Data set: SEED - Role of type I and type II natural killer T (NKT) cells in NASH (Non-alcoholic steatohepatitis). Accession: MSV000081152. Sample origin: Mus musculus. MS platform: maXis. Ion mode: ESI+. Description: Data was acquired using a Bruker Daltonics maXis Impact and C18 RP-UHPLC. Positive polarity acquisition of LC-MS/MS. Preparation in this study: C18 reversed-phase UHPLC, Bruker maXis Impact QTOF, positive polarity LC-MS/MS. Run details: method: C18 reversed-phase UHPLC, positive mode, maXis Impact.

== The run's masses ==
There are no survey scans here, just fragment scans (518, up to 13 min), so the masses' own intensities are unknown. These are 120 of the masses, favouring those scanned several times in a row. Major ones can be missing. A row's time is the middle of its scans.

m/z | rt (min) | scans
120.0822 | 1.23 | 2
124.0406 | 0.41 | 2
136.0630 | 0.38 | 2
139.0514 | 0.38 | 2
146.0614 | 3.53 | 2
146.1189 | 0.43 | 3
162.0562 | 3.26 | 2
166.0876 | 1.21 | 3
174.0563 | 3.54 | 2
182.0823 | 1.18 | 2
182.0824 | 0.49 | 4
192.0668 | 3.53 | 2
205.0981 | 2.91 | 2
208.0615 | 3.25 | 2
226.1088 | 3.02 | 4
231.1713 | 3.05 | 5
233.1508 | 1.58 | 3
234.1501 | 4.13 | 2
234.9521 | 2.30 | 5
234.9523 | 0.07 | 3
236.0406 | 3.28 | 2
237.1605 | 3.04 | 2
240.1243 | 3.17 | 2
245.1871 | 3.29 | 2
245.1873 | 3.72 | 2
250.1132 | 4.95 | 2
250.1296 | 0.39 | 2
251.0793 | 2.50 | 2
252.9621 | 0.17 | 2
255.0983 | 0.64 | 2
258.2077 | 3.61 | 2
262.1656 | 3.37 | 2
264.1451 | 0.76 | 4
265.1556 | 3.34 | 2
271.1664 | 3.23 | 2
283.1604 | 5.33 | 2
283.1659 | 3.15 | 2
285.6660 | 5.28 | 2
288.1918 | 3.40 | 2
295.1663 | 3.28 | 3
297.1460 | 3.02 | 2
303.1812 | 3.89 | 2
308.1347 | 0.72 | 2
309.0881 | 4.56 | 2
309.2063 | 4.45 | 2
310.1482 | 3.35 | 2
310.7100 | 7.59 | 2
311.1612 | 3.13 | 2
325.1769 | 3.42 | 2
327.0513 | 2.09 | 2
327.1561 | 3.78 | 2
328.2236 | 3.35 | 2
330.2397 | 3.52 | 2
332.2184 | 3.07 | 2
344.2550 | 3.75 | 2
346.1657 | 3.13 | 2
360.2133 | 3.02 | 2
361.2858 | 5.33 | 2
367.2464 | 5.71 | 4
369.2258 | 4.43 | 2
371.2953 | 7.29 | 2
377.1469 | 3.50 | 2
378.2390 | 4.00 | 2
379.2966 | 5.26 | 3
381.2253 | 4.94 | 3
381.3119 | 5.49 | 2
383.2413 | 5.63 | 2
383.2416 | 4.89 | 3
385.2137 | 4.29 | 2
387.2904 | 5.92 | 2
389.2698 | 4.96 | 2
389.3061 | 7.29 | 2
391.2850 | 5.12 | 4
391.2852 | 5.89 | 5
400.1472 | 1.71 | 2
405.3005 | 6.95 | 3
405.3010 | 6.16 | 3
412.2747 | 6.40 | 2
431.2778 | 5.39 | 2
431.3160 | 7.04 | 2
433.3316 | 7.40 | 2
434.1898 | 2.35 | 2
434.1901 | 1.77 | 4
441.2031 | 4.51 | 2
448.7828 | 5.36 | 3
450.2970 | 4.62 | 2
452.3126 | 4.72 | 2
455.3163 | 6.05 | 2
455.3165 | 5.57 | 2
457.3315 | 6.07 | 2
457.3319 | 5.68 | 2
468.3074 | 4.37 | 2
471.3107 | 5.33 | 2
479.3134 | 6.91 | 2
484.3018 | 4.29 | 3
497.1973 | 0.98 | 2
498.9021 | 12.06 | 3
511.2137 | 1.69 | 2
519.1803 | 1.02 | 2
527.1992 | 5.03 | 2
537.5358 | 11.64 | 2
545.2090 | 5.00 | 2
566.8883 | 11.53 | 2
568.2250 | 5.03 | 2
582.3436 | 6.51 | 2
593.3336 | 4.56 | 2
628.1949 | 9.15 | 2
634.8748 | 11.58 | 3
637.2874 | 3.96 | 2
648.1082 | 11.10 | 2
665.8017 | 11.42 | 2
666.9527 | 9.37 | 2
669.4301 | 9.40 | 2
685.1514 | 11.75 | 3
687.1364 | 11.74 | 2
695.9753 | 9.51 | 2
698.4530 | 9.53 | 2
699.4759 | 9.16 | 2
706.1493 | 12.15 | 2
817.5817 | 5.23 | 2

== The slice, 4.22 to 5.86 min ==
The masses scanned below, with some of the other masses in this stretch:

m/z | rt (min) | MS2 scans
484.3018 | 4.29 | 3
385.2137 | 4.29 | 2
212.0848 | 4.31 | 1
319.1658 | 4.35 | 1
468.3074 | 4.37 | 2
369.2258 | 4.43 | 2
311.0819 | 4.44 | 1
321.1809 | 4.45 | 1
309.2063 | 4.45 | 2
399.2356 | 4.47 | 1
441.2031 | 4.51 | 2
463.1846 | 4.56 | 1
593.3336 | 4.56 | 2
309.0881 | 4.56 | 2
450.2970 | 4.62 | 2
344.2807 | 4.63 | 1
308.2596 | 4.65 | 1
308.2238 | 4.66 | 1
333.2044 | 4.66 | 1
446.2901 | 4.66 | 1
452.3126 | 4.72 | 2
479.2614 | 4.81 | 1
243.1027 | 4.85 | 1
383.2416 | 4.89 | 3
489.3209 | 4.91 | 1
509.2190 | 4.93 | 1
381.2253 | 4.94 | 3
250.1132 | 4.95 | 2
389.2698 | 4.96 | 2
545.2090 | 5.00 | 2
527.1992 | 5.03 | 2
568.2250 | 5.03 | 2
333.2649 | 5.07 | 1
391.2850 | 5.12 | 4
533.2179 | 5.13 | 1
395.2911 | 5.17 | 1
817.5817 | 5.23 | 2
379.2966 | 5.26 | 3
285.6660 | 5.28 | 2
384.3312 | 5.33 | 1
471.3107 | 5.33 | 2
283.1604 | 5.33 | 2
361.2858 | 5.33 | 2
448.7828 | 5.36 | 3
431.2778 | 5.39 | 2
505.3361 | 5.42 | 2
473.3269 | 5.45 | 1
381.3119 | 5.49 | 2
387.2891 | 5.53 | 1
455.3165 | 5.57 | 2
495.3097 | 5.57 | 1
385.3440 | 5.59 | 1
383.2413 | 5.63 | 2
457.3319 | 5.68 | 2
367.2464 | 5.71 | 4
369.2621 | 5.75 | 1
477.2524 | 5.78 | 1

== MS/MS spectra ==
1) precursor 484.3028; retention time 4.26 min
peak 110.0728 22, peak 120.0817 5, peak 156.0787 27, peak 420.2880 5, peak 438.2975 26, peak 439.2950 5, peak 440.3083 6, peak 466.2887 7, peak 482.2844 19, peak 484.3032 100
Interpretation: Losses from the precursor: CH2O2 to 438.2975, CH2O2 + H2O to 420.2880. Candidate ion formulas, none certain: C28H42N3O2S+, score 0.13. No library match.

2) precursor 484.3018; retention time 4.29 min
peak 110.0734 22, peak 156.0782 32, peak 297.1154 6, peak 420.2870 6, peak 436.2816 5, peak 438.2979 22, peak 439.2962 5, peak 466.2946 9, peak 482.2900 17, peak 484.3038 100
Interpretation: Ion formula probably C24H42N3O7+.
Peak assignments:
m/z 484.3038 C24H42N3O7+ precursor
m/z 466.2946 C24H40N3O6+ (H2O lost)
m/z 438.2979 C23H40N3O5+ (CH2O2 lost)
m/z 436.2816 C23H38N3O5+ (CH4O2 lost)
m/z 420.2870 C23H38N3O4+ (CH2O2 + H2O lost)
m/z 156.0782 C6H10N3O2+

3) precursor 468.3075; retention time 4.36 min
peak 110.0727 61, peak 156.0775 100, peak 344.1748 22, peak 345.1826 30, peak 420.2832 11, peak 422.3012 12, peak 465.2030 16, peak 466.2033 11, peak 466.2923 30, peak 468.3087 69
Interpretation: Ion formula probably C24H42N3O6+. A better scan would help confirm this.
Peak assignments:
m/z 468.3087 C24H42N3O6+ precursor
m/z 422.3012 C23H40N3O4+ (CH2O2 lost)
m/z 156.0775 C6H10N3O2+
m/z 110.0727 C5H8N3+

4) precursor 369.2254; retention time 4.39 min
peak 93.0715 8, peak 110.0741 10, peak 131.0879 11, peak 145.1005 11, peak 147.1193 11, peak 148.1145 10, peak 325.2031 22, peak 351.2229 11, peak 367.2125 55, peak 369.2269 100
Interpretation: By mass alone: 93.0715 C7H9+. No formula scored well. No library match.

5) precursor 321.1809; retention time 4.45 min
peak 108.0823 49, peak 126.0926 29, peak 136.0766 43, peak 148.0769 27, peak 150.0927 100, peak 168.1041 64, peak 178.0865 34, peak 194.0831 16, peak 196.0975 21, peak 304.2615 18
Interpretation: Ion formula probably C17H25N2O4+. This spectrum alone may not be enough to confirm it.
Peak assignments:
m/z 196.0975 C10H14NO3+ (C7H11NO lost)
m/z 194.0831 C10H12NO3+ (C7H13NO lost)
m/z 178.0865 C10H12NO2+ (C7H13NO2 lost)
m/z 168.1041 C9H14NO2+ (C8H11NO2 lost)
m/z 150.0927 C9H12NO+ (C8H13NO3 lost)
m/z 148.0769 C9H10NO+ (C8H15NO3 lost)
m/z 136.0766 C8H10NO+ (C9H15NO3 lost)
m/z 126.0926 C7H12NO+ (C10H13NO3 lost)
m/z 108.0823 C7H10N+

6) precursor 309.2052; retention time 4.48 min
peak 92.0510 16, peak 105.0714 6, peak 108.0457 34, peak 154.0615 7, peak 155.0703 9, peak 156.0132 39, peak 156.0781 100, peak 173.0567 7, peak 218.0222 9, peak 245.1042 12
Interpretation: By mass alone: 105.0714 C8H9+, 92.0510 C6H6N+. No formula scored well. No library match.

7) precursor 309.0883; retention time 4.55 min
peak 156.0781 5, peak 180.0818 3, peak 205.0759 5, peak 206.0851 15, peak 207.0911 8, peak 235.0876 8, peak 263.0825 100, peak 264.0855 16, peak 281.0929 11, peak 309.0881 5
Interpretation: Likely Flazin, O=C(O)c1cc2c([nH]c3ccccc32)c(-c2ccc(CO)o2)n1 (C17H12N2O4, [M+H]+). Likely class: Harmala alkaloids.
Peak assignments:
m/z 309.0881 C17H13N2O4+ precursor
m/z 281.0929 C16H13N2O3+ (CO lost)
m/z 263.0825 C16H11N2O2+ (CH2O2 lost)
m/z 235.0876 C15H11N2O+ (C2H2O3 lost)
Structure candidates for C17H12N2O4 [M+H]+, most likely first:
Flazin, O=C(O)c1cc2c([nH]c3ccccc32)c(-c2ccc(CO)o2)n1 (81%)
other (19%)

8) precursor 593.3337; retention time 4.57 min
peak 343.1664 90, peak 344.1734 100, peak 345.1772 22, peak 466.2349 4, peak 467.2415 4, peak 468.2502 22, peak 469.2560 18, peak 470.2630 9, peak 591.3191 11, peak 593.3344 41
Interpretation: C33H45N4O6+; most likely C33H44N4O6 as [M+H]+. No structure assigned. Likely class: Tetrapyrroles and derivatives.
Peak assignments:
m/z 593.3344 C33H45N4O6+ precursor
m/z 469.2560 C30H33N2O3+
m/z 468.2502 C26H34N3O5+ (C7H11NO lost)
Structure candidates for C33H44N4O6 [M+H]+, most likely first:
CCC1=C(C)C(=O)NC1CC1=NC(=Cc2[nH]c(CC3NC(=O)C(CC)C3C)c(C)c2CCC(=O)O)C(CCC(=O)O)=C1C (in silico) (12%)
CCC=C(C)C(Cc1[nH]c(C=C2N=C(CC3NC(=O)C(C)=C3CC)C(C)=C2CCC(=O)O)c(CCC(=O)O)c1C)NC=O (4%)
other (84%)

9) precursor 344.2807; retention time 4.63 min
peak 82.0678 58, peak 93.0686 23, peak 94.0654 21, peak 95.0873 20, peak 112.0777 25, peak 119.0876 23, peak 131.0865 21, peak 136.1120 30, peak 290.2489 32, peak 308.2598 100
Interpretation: Ion formula probably C19H38NO4+.
Peak assignments:
m/z 308.2598 C19H34NO2+ (2 H2O lost)
m/z 290.2489 C19H32NO+ (3 H2O lost)
m/z 136.1120 C9H14N+
m/z 131.0865 C10H11+
m/z 119.0876 C9H11+
m/z 112.0777 C6H10NO+
m/z 95.0873 C7H11+
m/z 94.0654 C6H8N+

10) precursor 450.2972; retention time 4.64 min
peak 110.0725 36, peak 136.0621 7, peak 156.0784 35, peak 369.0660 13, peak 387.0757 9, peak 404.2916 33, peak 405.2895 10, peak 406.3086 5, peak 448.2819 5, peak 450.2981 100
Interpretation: C24H40N3O5+; most likely C24H39N3O5 as [M+H]+. No structure assigned. Likely class: Carboxylic acids and derivatives.
Peak assignments:
m/z 450.2981 C24H40N3O5+ precursor
m/z 406.3086 C23H40N3O3+ (CO2 lost)
m/z 404.2916 C23H38N3O3+ (CH2O2 lost)
m/z 156.0784 C6H10N3O2+
m/z 136.0621 C4H10NO4+
m/z 110.0725 C5H8N3+

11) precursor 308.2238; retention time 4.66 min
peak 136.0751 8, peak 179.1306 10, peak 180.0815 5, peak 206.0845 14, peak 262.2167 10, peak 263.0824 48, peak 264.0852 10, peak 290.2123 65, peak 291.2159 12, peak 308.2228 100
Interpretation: C18H30NO3+; most likely C18H29NO3 as [M+H]+. No structure assigned.
Peak assignments:
m/z 308.2228 C18H30NO3+ precursor
m/z 290.2123 C18H28NO2+ (H2O lost)
m/z 262.2167 C17H28NO+ (CH2O2 lost)
m/z 136.0751 C8H10NO+ (C10H20O2 lost)
Structure candidates for C18H29NO3 [M+H]+, most likely first:
CCCCCc1nc(CCCCCCCC(=O)O)ccc1O (in silico) (7%)
1-hydroxy-12-(5-hydroxy-6-methylpyridin-2-yl)dodecan-6-one, Cc1nc(CCCCCCC(=O)CCCCCO)ccc1O (4%)
other (89%)

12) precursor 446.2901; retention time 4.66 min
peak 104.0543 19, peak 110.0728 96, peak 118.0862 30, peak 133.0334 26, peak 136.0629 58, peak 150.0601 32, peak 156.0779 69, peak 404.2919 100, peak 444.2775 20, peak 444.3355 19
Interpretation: By mass alone: 118.0862 C5H12NO2+. No formula scored well. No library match.

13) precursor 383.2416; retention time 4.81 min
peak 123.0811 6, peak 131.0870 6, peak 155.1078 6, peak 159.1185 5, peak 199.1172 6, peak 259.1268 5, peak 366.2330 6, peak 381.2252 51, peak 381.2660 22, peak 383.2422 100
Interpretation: By mass alone: 159.1185 C12H15+, 131.0870 C10H11+. No formula scored well. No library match.

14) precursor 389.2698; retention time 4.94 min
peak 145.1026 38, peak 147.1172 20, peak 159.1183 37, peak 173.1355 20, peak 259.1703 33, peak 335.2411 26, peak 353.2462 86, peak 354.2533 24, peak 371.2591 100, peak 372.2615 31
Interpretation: C24H37O4+; most likely C24H40O6 as [M+H-2H2O]+. No structure assigned. Likely class: Steroids and steroid derivatives.
Peak assignments:
m/z 371.2591 C24H35O3+ (H2O lost)
m/z 335.2411 C24H31O+ (3 H2O lost)
m/z 259.1703 C17H23O2+ (C7H14O2 lost)
m/z 173.1355 C13H17+
m/z 159.1183 C12H15+
m/z 147.1172 C11H15+
m/z 145.1026 C11H13+
Structure candidates, most likely first:
3beta,7alpha,12alpha-Trihydroxychol-5-en-24-oic Acid, CC(CCC(=O)O)C1CCC2C3C(O)C=C4CC(O)CCC4(C)C3CC(O)C12C as [M+H-H2O]+ (11%)
CC(CCC(=O)O)C1CCC2C3C(O)C(O)C4CC(O)CCC4(C)C3CC(O)C12C as [M+H-2H2O]+ (5%)
CC(CCC(=O)O)C1CCC2C3C(=O)C(O)C4CC(O)CCC4(C)C3CCC12C as [M+H-H2O]+ (4%)
other (80%)

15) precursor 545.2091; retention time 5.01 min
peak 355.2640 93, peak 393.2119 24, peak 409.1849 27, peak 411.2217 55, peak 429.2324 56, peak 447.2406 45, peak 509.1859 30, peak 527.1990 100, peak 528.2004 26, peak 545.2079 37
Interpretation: Losses from the precursor: H2O to 527.1990. No formula scored well. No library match.

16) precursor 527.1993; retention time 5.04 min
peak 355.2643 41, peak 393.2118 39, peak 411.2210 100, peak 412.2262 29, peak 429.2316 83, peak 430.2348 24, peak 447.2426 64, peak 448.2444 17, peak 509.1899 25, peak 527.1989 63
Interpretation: Losses from the precursor: H2O to 509.1899. Candidate ion formulas, none certain: C25H37O8P2+, score 0.54. Top candidate: [M+H]+ of C25H36O8P2. Assuming C25H37O8P2+: fragment formulas: 509.1899 C25H35O7P2+, 355.2643 C24H35O2+. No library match.

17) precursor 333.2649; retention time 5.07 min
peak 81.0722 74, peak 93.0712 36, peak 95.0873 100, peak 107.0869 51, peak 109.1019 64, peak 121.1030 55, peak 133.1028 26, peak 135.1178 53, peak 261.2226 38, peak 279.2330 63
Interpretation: Level 3: related to the [M+H]+ ion of 13,14-dihydro Prostaglandin F1-alpha, CCCCCC(O)CCC1C(O)CC(O)C1CCCCCCC(=O)O, with -C2H2 (-26.0157 Da). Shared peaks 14, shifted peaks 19. Likely C18H36O5, observed as [M+H]+. The scaffold is a hypothesis.
Peak assignments:
m/z 279.2330 C18H31O2+ (3 H2O lost)
m/z 261.2226 C18H29O+
m/z 135.1178 C10H15+
m/z 133.1028 C10H13+
m/z 121.1030 C9H13+
m/z 109.1019 C8H13+
m/z 107.0869 C8H11+
m/z 95.0873 C7H11+
m/z 93.0712 C7H9+
m/z 81.0722 C6H9+

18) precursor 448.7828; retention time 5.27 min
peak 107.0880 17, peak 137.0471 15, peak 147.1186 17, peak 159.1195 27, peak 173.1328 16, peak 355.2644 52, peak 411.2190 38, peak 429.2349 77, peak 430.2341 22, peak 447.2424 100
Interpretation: By mass alone: 147.1186 C11H15+, 107.0880 C8H11+. No formula scored well. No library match.

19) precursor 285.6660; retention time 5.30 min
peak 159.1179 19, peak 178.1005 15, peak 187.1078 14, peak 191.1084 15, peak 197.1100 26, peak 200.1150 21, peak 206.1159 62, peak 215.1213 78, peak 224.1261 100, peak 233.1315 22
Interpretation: No formula scored well. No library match.

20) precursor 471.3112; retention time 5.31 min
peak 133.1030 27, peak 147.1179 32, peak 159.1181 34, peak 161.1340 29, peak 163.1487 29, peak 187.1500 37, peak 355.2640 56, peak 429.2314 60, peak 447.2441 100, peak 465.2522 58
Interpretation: Ion formula probably C29H43O5+.
Peak assignments:
m/z 355.2640 C24H35O2+ (C5H8O3 lost)
m/z 187.1500 C14H19+
m/z 163.1487 C12H19+
m/z 161.1340 C12H17+
m/z 159.1181 C12H15+
m/z 147.1179 C11H15+
m/z 133.1030 C10H13+

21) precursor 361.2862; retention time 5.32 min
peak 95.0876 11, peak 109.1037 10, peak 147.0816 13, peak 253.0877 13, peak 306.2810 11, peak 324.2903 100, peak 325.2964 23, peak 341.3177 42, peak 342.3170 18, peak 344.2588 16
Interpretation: Ion formula probably C22H37N2O2+. Another ion of the same compound would help confirm this. Some main peaks are unassigned, so the spectrum may be mixed.

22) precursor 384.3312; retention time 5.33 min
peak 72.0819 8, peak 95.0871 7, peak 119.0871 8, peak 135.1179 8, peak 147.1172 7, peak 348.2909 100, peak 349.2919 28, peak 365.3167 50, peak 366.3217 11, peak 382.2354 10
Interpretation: By mass alone: 119.0871 C9H11+, 95.0871 C7H11+, 72.0819 C4H10N+. Candidate ion formulas, none certain: C23H46NOS+, score 0.23. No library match.

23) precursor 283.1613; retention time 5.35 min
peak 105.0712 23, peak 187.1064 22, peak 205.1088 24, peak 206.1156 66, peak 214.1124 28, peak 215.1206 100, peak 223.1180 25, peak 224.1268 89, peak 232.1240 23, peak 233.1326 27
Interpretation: By mass alone: 105.0712 C8H9+. No formula scored well. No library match.

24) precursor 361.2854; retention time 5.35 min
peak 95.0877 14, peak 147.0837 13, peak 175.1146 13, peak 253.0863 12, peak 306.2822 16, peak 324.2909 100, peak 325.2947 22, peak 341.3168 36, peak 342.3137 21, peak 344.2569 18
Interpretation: By mass alone: 95.0877 C7H11+. No formula scored well. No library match.

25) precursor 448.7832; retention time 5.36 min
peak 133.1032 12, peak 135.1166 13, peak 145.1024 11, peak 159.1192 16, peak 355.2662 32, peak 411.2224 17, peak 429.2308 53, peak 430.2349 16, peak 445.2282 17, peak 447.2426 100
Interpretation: No formula scored well. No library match.

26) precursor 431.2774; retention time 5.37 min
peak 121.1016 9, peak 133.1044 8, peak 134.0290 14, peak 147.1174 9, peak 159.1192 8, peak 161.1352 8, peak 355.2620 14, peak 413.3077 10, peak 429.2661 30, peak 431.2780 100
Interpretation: The ion is C24H40NaO5+. A better scan would help confirm this.

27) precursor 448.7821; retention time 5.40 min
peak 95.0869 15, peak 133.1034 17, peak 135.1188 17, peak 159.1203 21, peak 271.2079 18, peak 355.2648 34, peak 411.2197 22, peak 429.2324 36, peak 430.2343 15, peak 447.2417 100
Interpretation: By mass alone: 135.1188 C10H15+, 95.0869 C7H11+. No formula scored well. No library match.

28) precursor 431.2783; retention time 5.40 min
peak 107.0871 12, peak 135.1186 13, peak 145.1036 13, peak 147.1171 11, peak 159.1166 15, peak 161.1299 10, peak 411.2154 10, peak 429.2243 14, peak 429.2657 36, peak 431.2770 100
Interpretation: Ion formula probably C24H40NaO5+.
Peak assignments:
m/z 431.2770 C24H40NaO5+ precursor
m/z 145.1036 C11H13+
m/z 135.1186 C10H15+
m/z 107.0871 C8H11+

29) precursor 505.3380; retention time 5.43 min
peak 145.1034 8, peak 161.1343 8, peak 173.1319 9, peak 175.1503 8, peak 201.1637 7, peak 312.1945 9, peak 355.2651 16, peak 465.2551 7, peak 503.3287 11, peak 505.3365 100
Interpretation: By mass alone: 161.1343 C12H17+. No formula scored well. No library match.

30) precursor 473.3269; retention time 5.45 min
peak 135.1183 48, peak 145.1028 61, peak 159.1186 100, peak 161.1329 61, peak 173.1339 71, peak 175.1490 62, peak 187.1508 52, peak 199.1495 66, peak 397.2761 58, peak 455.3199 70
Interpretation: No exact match. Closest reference: Lithocholic acid, CC(CCC(=O)O)C1CCC2C3CCC4CC(O)CCC4(C)C3CCC12C ([M+H-2H2O]+ 341.2839), shifted by +132.0423 (+C5H8O4). 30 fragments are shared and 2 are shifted. Ion formula C29H45O5+. The formula is firmer than the structure.
Peak assignments:
m/z 455.3199 C29H43O4+ (H2O lost)
m/z 199.1495 C15H19+
m/z 187.1508 C14H19+
m/z 175.1490 C13H19+
m/z 173.1339 C13H17+
m/z 161.1329 C12H17+
m/z 159.1186 C12H15+
m/z 145.1028 C11H13+
m/z 135.1183 C10H15+

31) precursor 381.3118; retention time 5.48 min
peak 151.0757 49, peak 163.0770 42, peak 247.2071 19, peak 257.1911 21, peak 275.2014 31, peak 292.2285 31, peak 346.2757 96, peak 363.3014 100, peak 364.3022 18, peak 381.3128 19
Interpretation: Ion formula probably C22H41N2O3+.
Peak assignments:
m/z 381.3128 C22H41N2O3+ precursor
m/z 363.3014 C22H39N2O2+ (H2O lost)
m/z 346.2757 C22H36NO2+ (H2O + NH3 lost)
m/z 292.2285 C18H30NO2+ (C4H11NO lost)
m/z 247.2071 C17H27O+ (C5H14N2O2 lost)
m/z 163.0770 C10H11O2+
m/z 151.0757 C9H11O2+

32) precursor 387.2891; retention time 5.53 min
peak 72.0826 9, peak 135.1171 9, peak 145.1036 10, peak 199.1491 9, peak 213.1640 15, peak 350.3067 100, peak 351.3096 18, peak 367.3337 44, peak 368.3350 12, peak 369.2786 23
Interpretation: Losses from the precursor: H2O to 369.2786. By mass alone: 72.0826 C4H10N+. No formula scored well. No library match.

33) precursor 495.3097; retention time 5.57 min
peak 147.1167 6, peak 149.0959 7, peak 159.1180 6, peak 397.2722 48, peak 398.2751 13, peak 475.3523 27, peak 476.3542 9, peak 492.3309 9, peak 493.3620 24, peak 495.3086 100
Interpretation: Ion formula probably C29H44NaO5+. Another ion of the same compound would help confirm this.

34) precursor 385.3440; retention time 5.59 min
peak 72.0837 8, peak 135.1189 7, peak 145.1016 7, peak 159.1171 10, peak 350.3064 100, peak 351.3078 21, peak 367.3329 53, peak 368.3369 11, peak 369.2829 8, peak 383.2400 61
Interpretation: Ion formula probably C22H45N2O3+.
Peak assignments:
m/z 367.3329 C22H43N2O2+ (H2O lost)
m/z 350.3064 C22H40NO2+ (H2O + NH3 lost)
m/z 159.1171 C12H15+
m/z 145.1016 C11H13+
m/z 135.1189 C10H15+

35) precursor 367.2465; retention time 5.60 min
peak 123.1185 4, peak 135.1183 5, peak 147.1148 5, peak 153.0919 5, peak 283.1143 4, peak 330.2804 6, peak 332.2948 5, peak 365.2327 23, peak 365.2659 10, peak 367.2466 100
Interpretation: By mass alone: 135.1183 C10H15+, 123.1185 C9H15+. No formula scored well. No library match.

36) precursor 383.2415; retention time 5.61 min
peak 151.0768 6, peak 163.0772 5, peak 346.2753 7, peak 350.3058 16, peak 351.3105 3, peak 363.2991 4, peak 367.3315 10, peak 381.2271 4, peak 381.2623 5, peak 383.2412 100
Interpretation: No formula scored well. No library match.

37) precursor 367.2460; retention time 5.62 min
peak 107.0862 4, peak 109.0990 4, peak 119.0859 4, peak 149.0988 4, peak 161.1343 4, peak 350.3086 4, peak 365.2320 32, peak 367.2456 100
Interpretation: By mass alone: 161.1343 C12H17+. Candidate ion formulas, none certain: C19H36NaO5+, score 0.14; C21H35O5+, score 0.11. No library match.

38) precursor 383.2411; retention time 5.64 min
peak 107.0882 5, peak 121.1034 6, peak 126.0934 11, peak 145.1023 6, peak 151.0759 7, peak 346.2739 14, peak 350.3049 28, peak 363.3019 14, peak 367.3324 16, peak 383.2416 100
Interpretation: By mass alone: 121.1034 C9H13+, 107.0882 C8H11+. No formula scored well. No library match.

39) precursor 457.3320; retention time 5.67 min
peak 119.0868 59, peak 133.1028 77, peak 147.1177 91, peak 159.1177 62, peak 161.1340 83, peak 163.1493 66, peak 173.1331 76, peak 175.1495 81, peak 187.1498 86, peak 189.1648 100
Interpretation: C29H45O4+; most likely C29H44O4 as [M+H]+. No structure assigned.
Peak assignments:
m/z 189.1648 C14H21+
m/z 187.1498 C14H19+
m/z 175.1495 C13H19+
m/z 173.1331 C13H17+
m/z 163.1493 C12H19+
m/z 161.1340 C12H17+
m/z 159.1177 C12H15+
m/z 147.1177 C11H15+
m/z 133.1028 C10H13+
m/z 119.0868 C9H11+
Structure candidates for C29H44O4 [M+H]+, most likely first:
30-Norhederagenin, C=C1CCC2(C(=O)O)CCC3(C)C(=CCC4C5(C)CCC(O)C(C)(CO)C5CCC43C)C2C1 (16%)
CC1CCCC2(C(=O)O)CCC3(C)C(=CCC4C5(C)CC(O)C(=O)C(C)(C)C5CCC43C)C12 (4%)
other (80%)

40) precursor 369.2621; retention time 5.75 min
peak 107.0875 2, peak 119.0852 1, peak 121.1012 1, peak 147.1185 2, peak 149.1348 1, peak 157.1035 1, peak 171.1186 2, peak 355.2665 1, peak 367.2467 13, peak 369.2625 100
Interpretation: By mass alone: 149.1348 C11H17+, 147.1185 C11H15+, 107.0875 C8H11+. No formula scored well. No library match.

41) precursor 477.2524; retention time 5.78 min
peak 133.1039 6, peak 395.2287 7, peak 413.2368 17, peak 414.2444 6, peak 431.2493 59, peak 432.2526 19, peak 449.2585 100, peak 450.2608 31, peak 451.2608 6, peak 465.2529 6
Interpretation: Losses from the precursor: CO to 449.2585, CH2O2 to 431.2493, CH2O2 + H2O to 413.2368. No formula scored well. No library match.

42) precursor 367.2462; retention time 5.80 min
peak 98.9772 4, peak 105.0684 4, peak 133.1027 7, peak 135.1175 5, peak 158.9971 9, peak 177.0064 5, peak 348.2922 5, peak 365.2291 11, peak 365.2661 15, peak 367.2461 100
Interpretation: By mass alone: 133.1027 C10H13+. No formula scored well. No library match.

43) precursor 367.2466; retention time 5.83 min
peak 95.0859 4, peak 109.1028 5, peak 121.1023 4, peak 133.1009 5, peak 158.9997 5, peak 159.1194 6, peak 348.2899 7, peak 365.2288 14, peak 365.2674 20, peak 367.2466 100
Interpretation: By mass alone: 109.1028 C8H13+. No formula scored well. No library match.

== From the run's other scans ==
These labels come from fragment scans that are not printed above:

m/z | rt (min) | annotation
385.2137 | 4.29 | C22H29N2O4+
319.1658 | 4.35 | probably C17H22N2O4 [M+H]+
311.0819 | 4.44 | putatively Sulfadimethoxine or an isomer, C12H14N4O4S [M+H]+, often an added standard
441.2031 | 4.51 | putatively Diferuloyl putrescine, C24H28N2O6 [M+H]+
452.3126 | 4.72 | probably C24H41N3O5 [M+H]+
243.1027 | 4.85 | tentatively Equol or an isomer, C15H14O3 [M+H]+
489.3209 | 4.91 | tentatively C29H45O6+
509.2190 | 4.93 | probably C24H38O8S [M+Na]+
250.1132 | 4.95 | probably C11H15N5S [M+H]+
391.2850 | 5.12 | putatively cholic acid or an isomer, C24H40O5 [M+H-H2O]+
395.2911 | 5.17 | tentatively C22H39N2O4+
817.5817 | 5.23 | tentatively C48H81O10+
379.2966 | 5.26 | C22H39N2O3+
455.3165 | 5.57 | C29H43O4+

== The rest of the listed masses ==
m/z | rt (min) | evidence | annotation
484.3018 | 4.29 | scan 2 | tentatively C24H42N3O7+
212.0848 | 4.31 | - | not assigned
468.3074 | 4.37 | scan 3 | tentatively C24H42N3O6+
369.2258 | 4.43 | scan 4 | not assigned
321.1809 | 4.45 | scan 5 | tentatively C17H25N2O4+
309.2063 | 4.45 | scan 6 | not assigned
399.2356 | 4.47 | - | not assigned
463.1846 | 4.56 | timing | probably [M+Na]+ of the molecule that gives 441.2031 (putatively Diferuloyl putrescine)
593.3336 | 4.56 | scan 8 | probably C33H44N4O6 [M+H]+
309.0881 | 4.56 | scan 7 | likely Flazin, C17H12N2O4 [M+H]+
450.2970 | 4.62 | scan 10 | probably C24H39N3O5 [M+H]+
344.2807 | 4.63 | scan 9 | tentatively C19H38NO4+
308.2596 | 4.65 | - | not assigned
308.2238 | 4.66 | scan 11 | probably C18H29NO3 [M+H]+
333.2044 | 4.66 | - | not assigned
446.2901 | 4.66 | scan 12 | not assigned
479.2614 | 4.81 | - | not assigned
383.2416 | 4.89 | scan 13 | not assigned
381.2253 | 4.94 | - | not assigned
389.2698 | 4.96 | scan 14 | probably C24H40O6 [M+H-2H2O]+
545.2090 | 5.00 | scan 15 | not assigned
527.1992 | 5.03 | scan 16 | not assigned
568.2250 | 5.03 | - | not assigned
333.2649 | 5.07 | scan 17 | probably C18H36O5 [M+H]+
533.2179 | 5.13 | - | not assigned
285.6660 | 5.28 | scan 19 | not assigned
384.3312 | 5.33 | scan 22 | not assigned
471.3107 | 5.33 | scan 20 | tentatively C29H43O5+
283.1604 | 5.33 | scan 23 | not assigned
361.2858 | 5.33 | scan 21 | tentatively C22H37N2O2+ (the spectrum may be mixed)
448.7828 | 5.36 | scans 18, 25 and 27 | not assigned
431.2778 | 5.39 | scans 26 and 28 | probably C24H40NaO5+
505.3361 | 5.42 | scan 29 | not assigned
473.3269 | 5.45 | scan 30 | C29H45O5+
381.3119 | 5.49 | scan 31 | tentatively C22H41N2O3+
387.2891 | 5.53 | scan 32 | not assigned
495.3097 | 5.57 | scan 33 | tentatively C29H44NaO5+
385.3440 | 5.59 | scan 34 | tentatively C22H45N2O3+
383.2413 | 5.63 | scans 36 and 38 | not assigned
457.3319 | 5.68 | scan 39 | probably C29H44O4 [M+H]+
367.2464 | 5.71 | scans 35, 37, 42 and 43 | not assigned
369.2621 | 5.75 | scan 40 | not assigned
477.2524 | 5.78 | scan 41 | not assigned

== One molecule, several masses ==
- At 4.51 min, 2 masses probably come from one molecule, putatively Diferuloyl putrescine (C24H28N2O6): 441.2031 [M+H]+ and 463.1846 [M+Na]+.